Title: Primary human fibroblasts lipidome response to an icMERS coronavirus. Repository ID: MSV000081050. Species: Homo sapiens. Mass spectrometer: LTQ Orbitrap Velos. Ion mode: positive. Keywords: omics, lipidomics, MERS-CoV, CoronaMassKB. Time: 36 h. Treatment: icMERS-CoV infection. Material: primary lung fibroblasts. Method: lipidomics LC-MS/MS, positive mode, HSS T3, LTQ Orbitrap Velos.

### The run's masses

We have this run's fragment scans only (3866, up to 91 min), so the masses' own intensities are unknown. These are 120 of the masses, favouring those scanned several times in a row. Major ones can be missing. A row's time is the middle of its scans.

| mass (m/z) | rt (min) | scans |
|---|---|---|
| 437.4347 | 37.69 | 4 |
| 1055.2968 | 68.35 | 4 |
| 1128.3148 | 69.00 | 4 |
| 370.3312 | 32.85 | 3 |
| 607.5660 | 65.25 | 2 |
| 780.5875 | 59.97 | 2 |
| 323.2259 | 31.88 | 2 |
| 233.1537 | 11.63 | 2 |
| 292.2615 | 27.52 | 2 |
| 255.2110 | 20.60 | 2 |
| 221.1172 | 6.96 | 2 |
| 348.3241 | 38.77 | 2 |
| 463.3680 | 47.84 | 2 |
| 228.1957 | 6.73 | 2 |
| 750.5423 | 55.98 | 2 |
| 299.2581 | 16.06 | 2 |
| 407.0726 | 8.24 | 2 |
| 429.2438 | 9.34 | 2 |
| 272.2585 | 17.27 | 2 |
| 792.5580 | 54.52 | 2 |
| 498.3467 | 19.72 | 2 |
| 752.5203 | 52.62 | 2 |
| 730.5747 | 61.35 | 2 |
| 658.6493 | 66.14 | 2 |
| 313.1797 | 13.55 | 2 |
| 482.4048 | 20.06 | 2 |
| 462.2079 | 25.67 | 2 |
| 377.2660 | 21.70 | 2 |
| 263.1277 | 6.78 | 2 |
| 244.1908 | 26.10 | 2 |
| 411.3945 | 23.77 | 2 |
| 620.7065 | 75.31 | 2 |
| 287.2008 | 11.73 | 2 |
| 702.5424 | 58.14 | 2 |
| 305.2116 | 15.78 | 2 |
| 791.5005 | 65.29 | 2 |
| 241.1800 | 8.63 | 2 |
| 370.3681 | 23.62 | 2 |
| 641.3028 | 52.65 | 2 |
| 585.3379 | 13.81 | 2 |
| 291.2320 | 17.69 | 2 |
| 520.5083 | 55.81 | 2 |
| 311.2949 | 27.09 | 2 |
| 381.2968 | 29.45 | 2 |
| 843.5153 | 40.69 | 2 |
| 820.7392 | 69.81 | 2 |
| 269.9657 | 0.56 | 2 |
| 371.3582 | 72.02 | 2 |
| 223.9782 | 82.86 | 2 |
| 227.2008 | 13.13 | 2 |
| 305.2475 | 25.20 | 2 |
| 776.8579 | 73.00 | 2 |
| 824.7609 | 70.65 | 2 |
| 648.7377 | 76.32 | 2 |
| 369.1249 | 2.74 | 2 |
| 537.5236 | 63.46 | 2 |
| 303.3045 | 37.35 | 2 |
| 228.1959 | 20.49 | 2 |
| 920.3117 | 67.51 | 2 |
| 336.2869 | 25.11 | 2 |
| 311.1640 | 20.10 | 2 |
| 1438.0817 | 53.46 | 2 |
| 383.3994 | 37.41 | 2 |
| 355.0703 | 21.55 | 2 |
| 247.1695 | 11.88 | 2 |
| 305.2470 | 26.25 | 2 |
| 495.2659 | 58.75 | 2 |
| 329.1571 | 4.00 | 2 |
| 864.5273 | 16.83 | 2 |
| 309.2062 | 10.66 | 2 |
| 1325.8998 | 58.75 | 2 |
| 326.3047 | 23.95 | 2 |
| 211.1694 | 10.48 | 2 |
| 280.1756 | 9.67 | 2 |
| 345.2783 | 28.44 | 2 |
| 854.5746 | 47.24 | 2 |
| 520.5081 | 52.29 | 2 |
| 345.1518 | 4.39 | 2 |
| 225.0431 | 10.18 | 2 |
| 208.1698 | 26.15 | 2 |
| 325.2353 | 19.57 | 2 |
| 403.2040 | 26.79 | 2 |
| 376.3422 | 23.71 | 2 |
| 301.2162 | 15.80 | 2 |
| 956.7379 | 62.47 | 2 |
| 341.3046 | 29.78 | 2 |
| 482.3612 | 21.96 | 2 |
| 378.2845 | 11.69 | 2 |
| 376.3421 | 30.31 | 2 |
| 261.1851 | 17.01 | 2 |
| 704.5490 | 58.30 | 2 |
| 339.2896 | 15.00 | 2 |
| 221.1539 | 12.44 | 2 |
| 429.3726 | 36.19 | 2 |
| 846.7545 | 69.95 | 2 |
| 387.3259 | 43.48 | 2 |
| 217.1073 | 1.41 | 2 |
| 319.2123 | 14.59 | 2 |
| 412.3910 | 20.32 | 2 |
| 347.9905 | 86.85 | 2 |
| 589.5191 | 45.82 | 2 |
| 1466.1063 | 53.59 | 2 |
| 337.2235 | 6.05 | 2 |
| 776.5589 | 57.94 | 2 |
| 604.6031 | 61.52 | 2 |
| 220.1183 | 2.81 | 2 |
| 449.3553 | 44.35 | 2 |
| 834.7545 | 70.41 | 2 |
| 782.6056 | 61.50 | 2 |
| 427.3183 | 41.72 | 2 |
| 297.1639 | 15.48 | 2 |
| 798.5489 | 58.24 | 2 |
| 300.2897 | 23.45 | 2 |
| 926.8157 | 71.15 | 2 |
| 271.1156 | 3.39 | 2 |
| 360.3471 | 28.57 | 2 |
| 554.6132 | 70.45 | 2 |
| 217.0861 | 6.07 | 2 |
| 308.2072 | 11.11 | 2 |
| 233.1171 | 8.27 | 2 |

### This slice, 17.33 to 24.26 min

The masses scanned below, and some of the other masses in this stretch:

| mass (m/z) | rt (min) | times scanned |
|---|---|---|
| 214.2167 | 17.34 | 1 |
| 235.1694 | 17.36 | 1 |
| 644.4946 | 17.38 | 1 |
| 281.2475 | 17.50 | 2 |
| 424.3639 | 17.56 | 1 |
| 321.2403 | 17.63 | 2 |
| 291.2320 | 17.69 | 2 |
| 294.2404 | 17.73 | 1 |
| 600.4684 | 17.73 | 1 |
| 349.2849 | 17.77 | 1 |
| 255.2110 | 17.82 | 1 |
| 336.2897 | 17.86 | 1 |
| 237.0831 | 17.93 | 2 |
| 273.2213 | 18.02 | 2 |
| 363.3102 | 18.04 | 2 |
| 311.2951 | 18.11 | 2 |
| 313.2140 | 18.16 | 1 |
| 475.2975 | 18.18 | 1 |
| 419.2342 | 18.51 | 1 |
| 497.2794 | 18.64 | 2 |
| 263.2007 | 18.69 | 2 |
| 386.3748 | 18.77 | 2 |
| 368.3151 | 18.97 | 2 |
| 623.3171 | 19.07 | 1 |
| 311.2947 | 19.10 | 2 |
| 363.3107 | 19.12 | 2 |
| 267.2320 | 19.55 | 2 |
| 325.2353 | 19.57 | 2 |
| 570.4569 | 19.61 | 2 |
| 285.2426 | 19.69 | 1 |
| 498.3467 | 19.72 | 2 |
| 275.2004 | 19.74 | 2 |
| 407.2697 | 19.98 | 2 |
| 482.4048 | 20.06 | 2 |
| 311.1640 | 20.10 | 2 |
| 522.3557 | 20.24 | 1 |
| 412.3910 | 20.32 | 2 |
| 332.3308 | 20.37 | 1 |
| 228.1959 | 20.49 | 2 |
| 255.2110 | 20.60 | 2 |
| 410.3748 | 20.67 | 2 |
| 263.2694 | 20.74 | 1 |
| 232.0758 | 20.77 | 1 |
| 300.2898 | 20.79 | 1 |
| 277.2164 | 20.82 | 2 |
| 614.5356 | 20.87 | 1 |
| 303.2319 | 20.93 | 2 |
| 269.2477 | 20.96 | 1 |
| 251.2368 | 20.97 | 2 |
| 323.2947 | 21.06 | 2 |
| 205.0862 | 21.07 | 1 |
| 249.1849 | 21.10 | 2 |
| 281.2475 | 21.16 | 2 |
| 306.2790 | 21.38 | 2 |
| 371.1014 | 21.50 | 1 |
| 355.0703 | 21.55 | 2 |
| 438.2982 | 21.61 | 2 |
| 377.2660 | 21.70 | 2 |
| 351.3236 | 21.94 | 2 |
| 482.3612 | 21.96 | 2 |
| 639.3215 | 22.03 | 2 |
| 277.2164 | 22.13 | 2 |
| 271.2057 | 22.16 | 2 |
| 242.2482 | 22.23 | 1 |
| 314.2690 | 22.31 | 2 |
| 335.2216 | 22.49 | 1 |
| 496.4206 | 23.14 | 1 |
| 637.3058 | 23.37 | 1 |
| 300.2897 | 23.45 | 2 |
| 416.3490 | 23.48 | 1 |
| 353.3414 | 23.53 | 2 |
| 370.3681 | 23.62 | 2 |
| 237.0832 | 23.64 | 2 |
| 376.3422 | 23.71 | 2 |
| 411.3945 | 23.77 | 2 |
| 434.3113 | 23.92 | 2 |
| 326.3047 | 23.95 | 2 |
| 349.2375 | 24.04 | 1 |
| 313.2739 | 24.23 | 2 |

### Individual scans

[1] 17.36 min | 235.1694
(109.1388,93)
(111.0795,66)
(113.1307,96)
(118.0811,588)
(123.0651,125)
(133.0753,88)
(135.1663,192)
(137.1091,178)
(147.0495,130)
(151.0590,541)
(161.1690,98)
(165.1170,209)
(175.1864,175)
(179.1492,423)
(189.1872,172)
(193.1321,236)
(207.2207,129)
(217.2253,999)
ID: The ion is C15H23O2+. A better scan would help confirm this. Much of the strong signal is not assigned to this ion.

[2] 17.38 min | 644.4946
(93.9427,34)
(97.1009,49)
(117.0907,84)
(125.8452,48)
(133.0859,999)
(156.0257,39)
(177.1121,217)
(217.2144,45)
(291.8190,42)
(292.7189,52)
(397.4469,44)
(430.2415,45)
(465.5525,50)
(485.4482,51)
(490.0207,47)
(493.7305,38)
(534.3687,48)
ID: Tentatively CCCCCCCCCCCCOCCOCCOCCOCCOCCOCCOCCOCCOCCOCCO or a related isomer (C32H66O11, [M+NH4]+). (p = 0.53).
Annotated peaks:
  177.1121 C8H17O4+
  133.0859 C6H13O3+
  117.0907 C6H13O2+
  97.1009 C7H13+

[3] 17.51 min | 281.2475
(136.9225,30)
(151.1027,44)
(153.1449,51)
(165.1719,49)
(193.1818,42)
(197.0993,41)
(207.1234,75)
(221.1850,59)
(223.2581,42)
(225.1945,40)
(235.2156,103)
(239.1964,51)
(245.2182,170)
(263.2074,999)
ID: The ion is C18H33O2+. A better scan would help confirm this. Much of the strong signal is not assigned to this ion.

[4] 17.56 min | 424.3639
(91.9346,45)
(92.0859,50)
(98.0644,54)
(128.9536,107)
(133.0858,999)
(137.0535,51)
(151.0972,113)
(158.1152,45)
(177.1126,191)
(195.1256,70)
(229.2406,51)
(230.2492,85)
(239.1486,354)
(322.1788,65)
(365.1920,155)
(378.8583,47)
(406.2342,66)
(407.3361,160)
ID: [M+NH4]+ of C22H46O6; probably Laureth-5, CCCCCCCCCCCCOCCOCCOCCOCCOCCO or a near isomer. (p = 0.89).
Annotated peaks:
  407.3361 C22H47O6+ loss of NH3
  239.1486 C10H23O6+
  151.0972 C6H15O4+
Candidates for C22H46O6 [M+NH4]+, with the chance of each:
  39% Laureth-5, CCCCCCCCCCCCOCCOCCOCCOCCOCCO
  61% something else

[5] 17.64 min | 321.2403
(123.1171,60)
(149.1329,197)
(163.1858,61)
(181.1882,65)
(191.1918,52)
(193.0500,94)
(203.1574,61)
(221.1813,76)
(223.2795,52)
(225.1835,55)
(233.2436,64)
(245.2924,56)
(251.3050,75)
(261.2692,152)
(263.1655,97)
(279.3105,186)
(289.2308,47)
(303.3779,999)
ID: Best ion formula, uncertain: C18H34NaO3+. This ion alone may not settle the call. Much of the strong signal is not assigned to this ion.

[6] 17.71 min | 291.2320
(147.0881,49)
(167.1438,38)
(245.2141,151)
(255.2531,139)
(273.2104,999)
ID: The ion is C19H31O2+. A better scan would help confirm this. Much of the strong signal is not assigned to this ion.

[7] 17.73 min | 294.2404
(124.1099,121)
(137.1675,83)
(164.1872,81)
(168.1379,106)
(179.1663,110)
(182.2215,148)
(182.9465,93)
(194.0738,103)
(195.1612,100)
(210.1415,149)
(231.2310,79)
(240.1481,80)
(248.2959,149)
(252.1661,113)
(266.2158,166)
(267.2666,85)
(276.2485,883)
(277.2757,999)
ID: Best ion formula, uncertain: C16H33NNaO2+. This ion alone may not settle the call. Much of the strong signal is not assigned to this ion.

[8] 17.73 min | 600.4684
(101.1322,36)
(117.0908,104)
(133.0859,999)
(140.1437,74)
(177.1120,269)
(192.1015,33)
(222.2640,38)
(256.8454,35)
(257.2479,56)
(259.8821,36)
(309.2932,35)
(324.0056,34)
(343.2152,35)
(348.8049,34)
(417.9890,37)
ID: [M+NH4]+ of C30H62O10; probably Polidocanol, CCCCCCCCCCCCOCCOCCOCCOCCOCCOCCOCCOCCOCCO or a near isomer. (p = 0.87).
Annotated peaks:
  257.2479 C16H33O2+
  177.1120 C8H17O4+
  133.0859 C6H13O3+
  117.0908 C6H13O2+

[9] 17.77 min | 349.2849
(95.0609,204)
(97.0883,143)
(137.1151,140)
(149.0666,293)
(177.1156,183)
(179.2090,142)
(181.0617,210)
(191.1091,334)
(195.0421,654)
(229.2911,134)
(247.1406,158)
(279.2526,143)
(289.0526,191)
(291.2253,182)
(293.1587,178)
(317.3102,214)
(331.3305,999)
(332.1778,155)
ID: Best ion formula, uncertain: C21H37N2O2+. A better scan would help confirm this. Much of the strong signal is not assigned to this ion.

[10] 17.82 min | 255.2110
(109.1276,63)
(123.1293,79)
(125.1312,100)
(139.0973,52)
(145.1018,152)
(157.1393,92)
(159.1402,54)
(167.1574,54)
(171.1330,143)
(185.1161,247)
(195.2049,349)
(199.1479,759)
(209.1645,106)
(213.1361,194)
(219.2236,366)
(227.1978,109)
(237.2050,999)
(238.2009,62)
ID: Mass differences fit C4H8 to 199.1479. Fragments with one fitting formula: 145.1018 C11H13+. No formula scored well. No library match.

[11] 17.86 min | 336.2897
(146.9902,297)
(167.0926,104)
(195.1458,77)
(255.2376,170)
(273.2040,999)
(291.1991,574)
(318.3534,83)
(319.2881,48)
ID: Best ion formula, uncertain: C21H38NO2+. Much of the strong signal is not assigned to this ion.

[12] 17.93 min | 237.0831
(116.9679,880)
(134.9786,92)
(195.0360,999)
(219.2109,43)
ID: Reads as inorganic or metal-containing ion. (p = 0.93)

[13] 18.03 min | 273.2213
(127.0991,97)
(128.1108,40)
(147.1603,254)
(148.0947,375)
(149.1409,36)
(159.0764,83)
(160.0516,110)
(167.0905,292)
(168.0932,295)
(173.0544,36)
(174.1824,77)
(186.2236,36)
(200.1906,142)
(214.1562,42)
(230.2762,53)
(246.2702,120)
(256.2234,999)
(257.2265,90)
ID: The ion is C19H29O+. A better scan would help confirm this. Much of the strong signal is not assigned to this ion.

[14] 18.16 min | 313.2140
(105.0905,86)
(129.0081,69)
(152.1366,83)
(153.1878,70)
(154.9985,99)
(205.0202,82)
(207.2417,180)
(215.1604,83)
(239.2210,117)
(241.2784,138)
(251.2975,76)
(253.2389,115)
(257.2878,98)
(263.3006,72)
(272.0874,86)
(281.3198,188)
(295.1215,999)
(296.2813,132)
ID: Best ion formula, uncertain: C19H30NaO2+. This ion alone may not settle the call. Much of the strong signal is not assigned to this ion.

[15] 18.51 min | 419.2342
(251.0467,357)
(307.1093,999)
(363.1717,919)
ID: Tentatively CC(C)(C)c1ccc(OP(=O)(O)Oc2ccccc2C(C)(C)C)c(C(C)(C)C)c1 or a related isomer (C24H35O4P, [M+H]+). (p = 0.50).
Annotated peaks:
  363.1717 C20H28O4P+ loss of C4H8
  307.1093 C16H20O4P+
  251.0467 C12H12O4P+
Candidates for C24H35O4P [M+H]+, with the chance of each:
  11% CC(C)(C)c1ccc(OP(=O)(O)Oc2ccccc2C(C)(C)C)c(C(C)(C)C)c1
  5% CC(C)(C)c1ccc(OP(=O)(O)Oc2ccc(C(C)(C)C)cc2C(C)(C)C)cc1 (in silico)
  84% something else

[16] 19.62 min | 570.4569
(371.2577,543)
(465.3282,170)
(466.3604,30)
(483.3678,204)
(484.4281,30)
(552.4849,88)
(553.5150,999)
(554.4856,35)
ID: Best ion formula, uncertain: C29H64NO9+. A better scan would help confirm this. Much of the strong signal is not assigned to this ion.

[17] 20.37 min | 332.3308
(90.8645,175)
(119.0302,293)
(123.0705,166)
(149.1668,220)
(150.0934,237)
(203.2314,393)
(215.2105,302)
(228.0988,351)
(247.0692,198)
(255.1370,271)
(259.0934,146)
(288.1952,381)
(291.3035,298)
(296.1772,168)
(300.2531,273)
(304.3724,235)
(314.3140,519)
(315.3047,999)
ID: The ion is C23H42N+. Much of the strong signal is not assigned to this ion.

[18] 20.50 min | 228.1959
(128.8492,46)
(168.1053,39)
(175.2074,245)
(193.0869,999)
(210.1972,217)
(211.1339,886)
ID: The ion is C13H26NO2+. Much of the strong signal is not assigned to this ion.

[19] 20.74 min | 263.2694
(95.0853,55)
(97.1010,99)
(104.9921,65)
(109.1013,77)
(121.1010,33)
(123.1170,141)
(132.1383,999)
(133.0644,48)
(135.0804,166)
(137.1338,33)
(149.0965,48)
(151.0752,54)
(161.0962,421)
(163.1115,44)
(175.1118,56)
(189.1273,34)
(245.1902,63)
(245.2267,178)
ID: Possibly a dimer of the ion at 132.1383. Fragments with one fitting formula: 132.1383 C7H18NO+. No formula scored well. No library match.

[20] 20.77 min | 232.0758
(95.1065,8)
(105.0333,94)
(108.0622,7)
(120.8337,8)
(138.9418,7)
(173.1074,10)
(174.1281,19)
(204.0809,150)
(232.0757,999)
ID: Tentatively 2-Cyano-3,3-diphenylacrylic acid, N#CC(C(=O)O)=C(c1ccccc1)c1ccccc1 or a related isomer (C16H11NO2, [M+H-H2O]+). (p = 0.59).
Annotated peaks:
  232.0757 C16H10NO+ (precursor)
  204.0809 C15H10N+ loss of CO
  105.0333 C7H5O+
Candidates for C16H11NO2 [M+H-H2O]+, with the chance of each:
  38% 2-Cyano-3,3-diphenylacrylic acid, N#CC(C(=O)O)=C(c1ccccc1)c1ccccc1
  62% something else

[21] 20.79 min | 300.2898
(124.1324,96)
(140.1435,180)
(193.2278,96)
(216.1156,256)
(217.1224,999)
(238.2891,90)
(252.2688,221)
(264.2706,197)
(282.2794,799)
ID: The ion is C18H38NO2+.

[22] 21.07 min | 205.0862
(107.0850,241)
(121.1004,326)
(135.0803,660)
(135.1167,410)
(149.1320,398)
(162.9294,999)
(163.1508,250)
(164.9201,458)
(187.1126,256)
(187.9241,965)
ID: Best ion formula, uncertain: C12H13O3+. A better scan would help confirm this.

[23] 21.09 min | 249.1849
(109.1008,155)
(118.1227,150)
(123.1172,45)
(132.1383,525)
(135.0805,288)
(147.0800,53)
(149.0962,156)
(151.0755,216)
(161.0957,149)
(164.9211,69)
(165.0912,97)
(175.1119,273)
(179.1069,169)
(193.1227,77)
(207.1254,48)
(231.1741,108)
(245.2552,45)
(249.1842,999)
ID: Ion C16H25O2+, likely [M+H]+ of C16H24O2; structure open. (p = 0.93).
Annotated peaks:
  249.1842 C16H25O2+ (precursor)
  231.1741 C16H23O+ loss of H2O
  193.1227 C12H17O2+ loss of C4H8
  179.1069 C11H15O2+ loss of C5H10
  175.1119 C12H15O+ loss of C4H10O
  165.0912 C10H13O2+ loss of C6H12
  161.0957 C11H13O+ loss of C5H12O
  151.0755 C9H11O2+ loss of C7H14
  149.0962 C10H13O+
  147.0800 C10H11O+
  135.0805 C9H11O+
  123.1172 C9H15+
  109.1008 C8H13+

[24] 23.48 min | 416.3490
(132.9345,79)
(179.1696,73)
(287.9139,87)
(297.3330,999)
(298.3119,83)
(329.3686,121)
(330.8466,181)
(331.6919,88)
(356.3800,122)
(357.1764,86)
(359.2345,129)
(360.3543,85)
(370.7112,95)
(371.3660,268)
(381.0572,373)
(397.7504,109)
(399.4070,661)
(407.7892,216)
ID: Best ion formula, uncertain: C25H47NNaO2+. This ion alone may not settle the call. Much of the strong signal is not assigned to this ion.

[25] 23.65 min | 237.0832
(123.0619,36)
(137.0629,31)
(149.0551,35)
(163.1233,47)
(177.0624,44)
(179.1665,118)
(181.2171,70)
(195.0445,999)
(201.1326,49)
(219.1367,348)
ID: Reads as inorganic or metal-containing ion. A better scan would help confirm this. (p = 0.91)

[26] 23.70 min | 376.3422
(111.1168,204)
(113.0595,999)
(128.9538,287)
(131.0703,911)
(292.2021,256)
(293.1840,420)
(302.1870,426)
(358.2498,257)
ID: Fragments with one fitting formula: 131.0703 C6H11O3+, 113.0595 C6H9O2+, 111.1168 C8H15+. No formula scored well. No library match.

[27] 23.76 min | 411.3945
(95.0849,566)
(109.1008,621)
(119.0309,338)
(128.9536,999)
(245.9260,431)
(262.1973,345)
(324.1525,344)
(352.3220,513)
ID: Best ion formula, uncertain: C25H51N2O2+. This ion alone may not settle the call.

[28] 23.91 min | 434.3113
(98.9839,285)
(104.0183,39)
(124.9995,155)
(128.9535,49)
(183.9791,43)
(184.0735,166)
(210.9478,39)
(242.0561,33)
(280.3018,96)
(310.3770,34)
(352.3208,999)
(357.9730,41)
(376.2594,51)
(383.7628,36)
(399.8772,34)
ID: Formula candidates: C22H44NO7+ 0.10. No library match.

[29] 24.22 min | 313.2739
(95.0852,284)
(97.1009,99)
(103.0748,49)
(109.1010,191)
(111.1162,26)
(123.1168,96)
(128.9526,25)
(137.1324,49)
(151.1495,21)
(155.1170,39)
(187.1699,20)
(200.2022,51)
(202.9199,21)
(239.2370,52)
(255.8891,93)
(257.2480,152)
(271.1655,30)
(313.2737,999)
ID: Likely the lipid MG 16:0 (C19H38O4, [M+H-H2O]+). (p = 0.71).
Annotated peaks:
  313.2737 C19H37O3+ (precursor)
  257.2480 C16H33O2+ loss of C3H4O
  239.2370 C16H31O+ loss of C3H6O2
  187.1699 C11H23O2+
  137.1324 C10H17+
  123.1168 C9H15+
  111.1162 C8H15+
  109.1010 C8H13+
  103.0748 C5H11O2+
  97.1009 C7H13+
  95.0852 C7H11+

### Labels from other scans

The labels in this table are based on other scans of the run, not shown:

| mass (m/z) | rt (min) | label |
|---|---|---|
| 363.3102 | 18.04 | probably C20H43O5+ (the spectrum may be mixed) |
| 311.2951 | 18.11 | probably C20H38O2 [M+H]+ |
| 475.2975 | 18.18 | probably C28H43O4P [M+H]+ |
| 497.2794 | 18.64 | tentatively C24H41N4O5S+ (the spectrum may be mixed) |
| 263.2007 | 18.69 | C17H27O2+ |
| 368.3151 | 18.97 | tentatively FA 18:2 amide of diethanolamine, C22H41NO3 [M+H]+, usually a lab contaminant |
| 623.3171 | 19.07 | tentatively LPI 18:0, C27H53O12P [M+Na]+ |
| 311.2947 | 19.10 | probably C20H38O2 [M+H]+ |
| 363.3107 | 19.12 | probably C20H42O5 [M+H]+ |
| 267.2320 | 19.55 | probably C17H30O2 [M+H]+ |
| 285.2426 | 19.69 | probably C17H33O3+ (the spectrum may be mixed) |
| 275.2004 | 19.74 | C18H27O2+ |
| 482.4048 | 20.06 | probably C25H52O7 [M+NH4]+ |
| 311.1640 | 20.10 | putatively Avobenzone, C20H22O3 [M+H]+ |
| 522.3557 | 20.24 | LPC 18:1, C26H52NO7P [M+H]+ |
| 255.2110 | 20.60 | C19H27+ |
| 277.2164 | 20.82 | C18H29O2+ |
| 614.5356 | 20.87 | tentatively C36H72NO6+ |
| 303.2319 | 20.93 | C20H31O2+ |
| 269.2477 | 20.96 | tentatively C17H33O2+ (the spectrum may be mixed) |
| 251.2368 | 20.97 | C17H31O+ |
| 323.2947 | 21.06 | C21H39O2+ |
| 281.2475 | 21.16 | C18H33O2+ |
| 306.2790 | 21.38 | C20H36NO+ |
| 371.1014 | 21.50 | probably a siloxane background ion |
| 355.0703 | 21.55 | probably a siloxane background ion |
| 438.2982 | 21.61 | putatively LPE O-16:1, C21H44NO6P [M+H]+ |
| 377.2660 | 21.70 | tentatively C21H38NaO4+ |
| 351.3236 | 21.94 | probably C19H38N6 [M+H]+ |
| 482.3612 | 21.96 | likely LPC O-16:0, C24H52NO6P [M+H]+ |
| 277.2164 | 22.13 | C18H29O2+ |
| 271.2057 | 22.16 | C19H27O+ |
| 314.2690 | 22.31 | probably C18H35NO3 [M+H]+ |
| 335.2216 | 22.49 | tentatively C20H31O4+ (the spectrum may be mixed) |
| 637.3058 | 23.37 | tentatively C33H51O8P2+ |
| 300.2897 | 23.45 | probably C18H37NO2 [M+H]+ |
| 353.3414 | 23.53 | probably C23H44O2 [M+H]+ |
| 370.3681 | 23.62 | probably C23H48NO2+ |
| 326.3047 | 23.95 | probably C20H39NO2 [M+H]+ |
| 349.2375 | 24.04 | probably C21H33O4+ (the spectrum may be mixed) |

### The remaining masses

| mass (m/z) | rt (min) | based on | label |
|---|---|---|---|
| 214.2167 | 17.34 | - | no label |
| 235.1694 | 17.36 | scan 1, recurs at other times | probably C15H23O2+ (the spectrum may be mixed) (perhaps background, or a peak's tail) |
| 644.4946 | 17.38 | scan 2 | tentatively CCCCCCCCCCCCOCCOCCOCCOCCOCCOCCOCCOCCOCCOCCO or an isomer, C32H66O11 [M+NH4]+, usually a lab contaminant |
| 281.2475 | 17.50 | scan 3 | probably C18H33O2+ (the spectrum may be mixed) |
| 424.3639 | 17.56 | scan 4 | likely Laureth-5 or an isomer, C22H46O6 [M+NH4]+, usually a lab contaminant |
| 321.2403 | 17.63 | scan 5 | tentatively C18H34NaO3+ (the spectrum may be mixed) |
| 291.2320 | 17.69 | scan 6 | probably C19H31O2+ (the spectrum may be mixed) |
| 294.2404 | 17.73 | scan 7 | tentatively C16H33NNaO2+ (the spectrum may be mixed) |
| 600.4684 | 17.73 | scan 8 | likely Polidocanol or an isomer, C30H62O10 [M+NH4]+, usually a lab contaminant |
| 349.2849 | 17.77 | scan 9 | tentatively C21H37N2O2+ (the spectrum may be mixed) |
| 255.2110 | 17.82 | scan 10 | no label |
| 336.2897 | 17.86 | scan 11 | tentatively C21H38NO2+ (the spectrum may be mixed) |
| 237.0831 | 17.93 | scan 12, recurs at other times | probably an inorganic or metal-containing ion (perhaps background, or a peak's tail) |
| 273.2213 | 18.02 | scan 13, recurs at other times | probably C19H29O+ (the spectrum may be mixed) (perhaps background, or a peak's tail) |
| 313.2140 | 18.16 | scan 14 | tentatively C19H30NaO2+ (the spectrum may be mixed) |
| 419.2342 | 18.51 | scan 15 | tentatively CC(C)(C)c1ccc(OP(=O)(O)Oc2ccccc2C(C)(C)C)c(C(C)(C)C)c1 or an isomer, C24H35O4P [M+H]+, usually a lab contaminant |
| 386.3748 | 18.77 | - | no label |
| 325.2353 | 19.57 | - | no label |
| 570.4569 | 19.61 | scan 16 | tentatively C29H64NO9+ (the spectrum may be mixed) |
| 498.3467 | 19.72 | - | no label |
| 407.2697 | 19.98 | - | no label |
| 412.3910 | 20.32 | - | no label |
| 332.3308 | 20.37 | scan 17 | probably C23H42N+ (the spectrum may be mixed) |
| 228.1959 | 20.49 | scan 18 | probably C13H26NO2+ (the spectrum may be mixed) |
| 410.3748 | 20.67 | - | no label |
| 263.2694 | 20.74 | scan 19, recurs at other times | no label (perhaps background, or a peak's tail) |
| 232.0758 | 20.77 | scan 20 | tentatively 2-Cyano-3,3-diphenylacrylic acid or an isomer, C16H11NO2 [M+H-H2O]+ |
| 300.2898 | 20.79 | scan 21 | probably C18H38NO2+ |
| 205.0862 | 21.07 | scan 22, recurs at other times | tentatively C12H13O3+ (perhaps background, or a peak's tail) |
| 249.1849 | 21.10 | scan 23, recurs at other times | probably C16H24O2 [M+H]+ (perhaps background, or a peak's tail) |
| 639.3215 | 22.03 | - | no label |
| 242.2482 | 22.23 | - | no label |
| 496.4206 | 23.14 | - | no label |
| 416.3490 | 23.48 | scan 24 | tentatively C25H47NNaO2+ (the spectrum may be mixed) |
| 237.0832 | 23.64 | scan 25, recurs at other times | probably an inorganic or metal-containing ion (perhaps background, or a peak's tail) |
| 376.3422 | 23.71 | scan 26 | no label |
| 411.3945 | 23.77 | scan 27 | tentatively C25H51N2O2+ |
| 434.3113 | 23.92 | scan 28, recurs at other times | no label (perhaps background, or a peak's tail) |
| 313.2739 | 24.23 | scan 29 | likely MG 16:0, C19H38O4 [M+H-H2O]+ |